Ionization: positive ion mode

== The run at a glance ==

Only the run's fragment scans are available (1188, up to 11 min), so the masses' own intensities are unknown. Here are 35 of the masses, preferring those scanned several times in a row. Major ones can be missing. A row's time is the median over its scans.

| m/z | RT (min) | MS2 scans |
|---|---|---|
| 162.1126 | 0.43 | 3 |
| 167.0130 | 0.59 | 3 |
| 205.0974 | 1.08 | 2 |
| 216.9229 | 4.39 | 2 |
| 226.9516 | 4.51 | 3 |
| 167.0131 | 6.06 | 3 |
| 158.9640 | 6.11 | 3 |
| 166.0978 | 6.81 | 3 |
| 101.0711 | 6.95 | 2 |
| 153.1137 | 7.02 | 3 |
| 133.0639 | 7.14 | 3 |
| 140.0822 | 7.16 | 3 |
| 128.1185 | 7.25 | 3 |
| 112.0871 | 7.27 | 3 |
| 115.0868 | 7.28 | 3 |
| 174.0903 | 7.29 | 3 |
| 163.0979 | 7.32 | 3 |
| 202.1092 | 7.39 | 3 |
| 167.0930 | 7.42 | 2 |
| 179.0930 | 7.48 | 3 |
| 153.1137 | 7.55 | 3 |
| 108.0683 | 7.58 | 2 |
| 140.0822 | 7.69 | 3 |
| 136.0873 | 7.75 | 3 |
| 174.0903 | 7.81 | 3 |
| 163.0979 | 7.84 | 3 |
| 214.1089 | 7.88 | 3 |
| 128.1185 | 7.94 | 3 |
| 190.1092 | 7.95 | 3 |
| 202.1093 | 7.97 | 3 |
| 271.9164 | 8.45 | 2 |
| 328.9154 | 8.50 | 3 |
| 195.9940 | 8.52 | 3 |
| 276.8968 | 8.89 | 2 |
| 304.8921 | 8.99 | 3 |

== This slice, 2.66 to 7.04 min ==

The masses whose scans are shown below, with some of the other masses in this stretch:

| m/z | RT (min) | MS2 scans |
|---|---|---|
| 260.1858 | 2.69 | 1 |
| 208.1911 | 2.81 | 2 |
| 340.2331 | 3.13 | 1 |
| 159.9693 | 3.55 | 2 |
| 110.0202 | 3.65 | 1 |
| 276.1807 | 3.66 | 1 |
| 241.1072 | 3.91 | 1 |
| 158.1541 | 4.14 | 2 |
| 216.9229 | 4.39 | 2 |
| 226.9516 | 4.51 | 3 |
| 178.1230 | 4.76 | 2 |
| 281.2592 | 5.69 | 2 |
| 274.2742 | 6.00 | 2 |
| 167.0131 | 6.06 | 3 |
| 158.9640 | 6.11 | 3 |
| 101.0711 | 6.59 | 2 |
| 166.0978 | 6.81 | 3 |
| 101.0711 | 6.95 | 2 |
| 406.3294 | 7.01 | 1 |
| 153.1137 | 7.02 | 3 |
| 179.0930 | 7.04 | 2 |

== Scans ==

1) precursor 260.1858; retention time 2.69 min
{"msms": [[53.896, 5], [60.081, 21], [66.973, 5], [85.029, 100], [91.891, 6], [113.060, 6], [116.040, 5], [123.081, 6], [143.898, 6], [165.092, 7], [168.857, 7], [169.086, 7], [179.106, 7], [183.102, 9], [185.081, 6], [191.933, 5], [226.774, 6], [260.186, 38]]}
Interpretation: Composition C13H26NO4+; not identified further.
Fragment ions: 260.186: C13H26NO4+ precursor; 183.102: C10H15O3+; 179.106: C11H15O2+; 165.092: C10H13O2+; 123.081: C8H11O+; 113.060: C6H9O2+; 85.029: C4H5O2+; 60.081: C3H10N+

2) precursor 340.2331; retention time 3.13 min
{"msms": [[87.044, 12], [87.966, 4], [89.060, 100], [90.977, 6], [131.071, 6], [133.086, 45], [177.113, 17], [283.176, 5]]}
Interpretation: C15H34NO7+; most likely C15H30O7 as [M+NH4]+. No structure assigned.
Fragment ions: 283.176: C12H27O7+; 177.113: C8H17O4+; 133.086: C6H13O3+; 131.071: C6H11O3+; 89.060: C4H9O2+; 87.044: C4H7O2+
Chance of each structure for C15H30O7 [M+NH4]+: C=C(C)OCCOCCOCCOCCOCCOCCO (0.17); CC=COCCOCCOCCOCCOCCOCCO (0.09); CC1(C)OCCOCCOCCOCCOCCOCCO1 (in silico) (0.05); not listed (0.69)

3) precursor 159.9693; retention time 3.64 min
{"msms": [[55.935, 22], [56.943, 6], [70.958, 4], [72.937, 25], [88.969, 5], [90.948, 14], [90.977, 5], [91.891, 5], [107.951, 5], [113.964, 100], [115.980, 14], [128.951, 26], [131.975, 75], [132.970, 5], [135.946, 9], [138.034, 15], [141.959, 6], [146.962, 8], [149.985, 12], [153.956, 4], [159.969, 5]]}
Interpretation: Reads as inorganic or metal-containing ion.

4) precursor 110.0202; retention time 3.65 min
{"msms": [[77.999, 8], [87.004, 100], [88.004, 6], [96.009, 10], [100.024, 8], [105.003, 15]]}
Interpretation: Reads as inorganic or metal-containing ion.

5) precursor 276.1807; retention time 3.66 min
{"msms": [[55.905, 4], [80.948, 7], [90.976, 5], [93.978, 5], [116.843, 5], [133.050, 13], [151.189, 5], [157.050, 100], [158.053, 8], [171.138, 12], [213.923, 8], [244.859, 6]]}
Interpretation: C13H26NO5+; most likely C13H22O5 as [M+NH4]+. No structure assigned. Much of the strong signal is not assigned to this ion.

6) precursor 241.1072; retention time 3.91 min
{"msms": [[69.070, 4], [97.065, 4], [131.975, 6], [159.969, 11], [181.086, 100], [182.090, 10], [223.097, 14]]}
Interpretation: C12H17O5+; most likely C12H16O5 as [M+H]+. No structure assigned.
Fragment ions: 223.097: C12H15O4+; 181.086: C10H13O3+; 97.065: C6H9O+; 69.070: C5H9+
Chance of each structure for C12H16O5 [M+H]+: CMPF, CCCc1oc(CCC(=O)O)c(C(=O)O)c1C (0.25); 3,4-dimethyl-5-carboxyethyl-2-furanpropanoic acid, Cc1c(CCC(=O)O)oc(CCC(=O)O)c1C (0.04); not listed (0.71)

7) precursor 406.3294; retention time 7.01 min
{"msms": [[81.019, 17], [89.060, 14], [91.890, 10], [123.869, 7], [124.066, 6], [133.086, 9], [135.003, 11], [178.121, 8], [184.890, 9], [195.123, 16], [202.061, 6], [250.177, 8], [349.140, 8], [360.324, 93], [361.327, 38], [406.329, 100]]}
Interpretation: C23H45NNaO3+; most likely C23H45NO3 as [M+Na]+. No structure assigned. This ion alone may not settle the call.
Fragment ions: 406.329: C23H45NNaO3+ precursor; 360.324: C22H43NNaO+; 250.177: C13H25NNaO2+; 178.121: C9H17NNaO+

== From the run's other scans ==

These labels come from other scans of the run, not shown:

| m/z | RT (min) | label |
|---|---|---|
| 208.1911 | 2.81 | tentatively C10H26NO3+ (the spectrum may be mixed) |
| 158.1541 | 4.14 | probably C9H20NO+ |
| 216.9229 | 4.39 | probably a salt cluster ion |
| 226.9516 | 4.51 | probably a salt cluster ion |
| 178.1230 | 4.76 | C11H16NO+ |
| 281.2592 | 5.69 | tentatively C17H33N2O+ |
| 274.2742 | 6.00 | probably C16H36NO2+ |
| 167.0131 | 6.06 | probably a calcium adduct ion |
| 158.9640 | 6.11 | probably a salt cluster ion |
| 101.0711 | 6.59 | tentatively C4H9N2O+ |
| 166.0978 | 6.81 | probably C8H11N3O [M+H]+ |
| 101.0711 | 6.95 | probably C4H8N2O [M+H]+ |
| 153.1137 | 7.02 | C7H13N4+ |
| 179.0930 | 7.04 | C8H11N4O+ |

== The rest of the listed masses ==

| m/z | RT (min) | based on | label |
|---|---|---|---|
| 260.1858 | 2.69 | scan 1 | C13H26NO4+ |
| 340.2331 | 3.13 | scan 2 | probably C15H30O7 [M+NH4]+ |
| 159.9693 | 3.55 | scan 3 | probably an inorganic or metal-containing ion |
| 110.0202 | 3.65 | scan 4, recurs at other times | probably an inorganic or metal-containing ion (perhaps background, or a peak's tail) |
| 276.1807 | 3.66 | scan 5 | probably C13H22O5 [M+NH4]+ (the spectrum may be mixed) |
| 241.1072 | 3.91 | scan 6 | probably C12H16O5 [M+H]+ |
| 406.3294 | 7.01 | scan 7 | probably C23H45NO3 [M+Na]+ |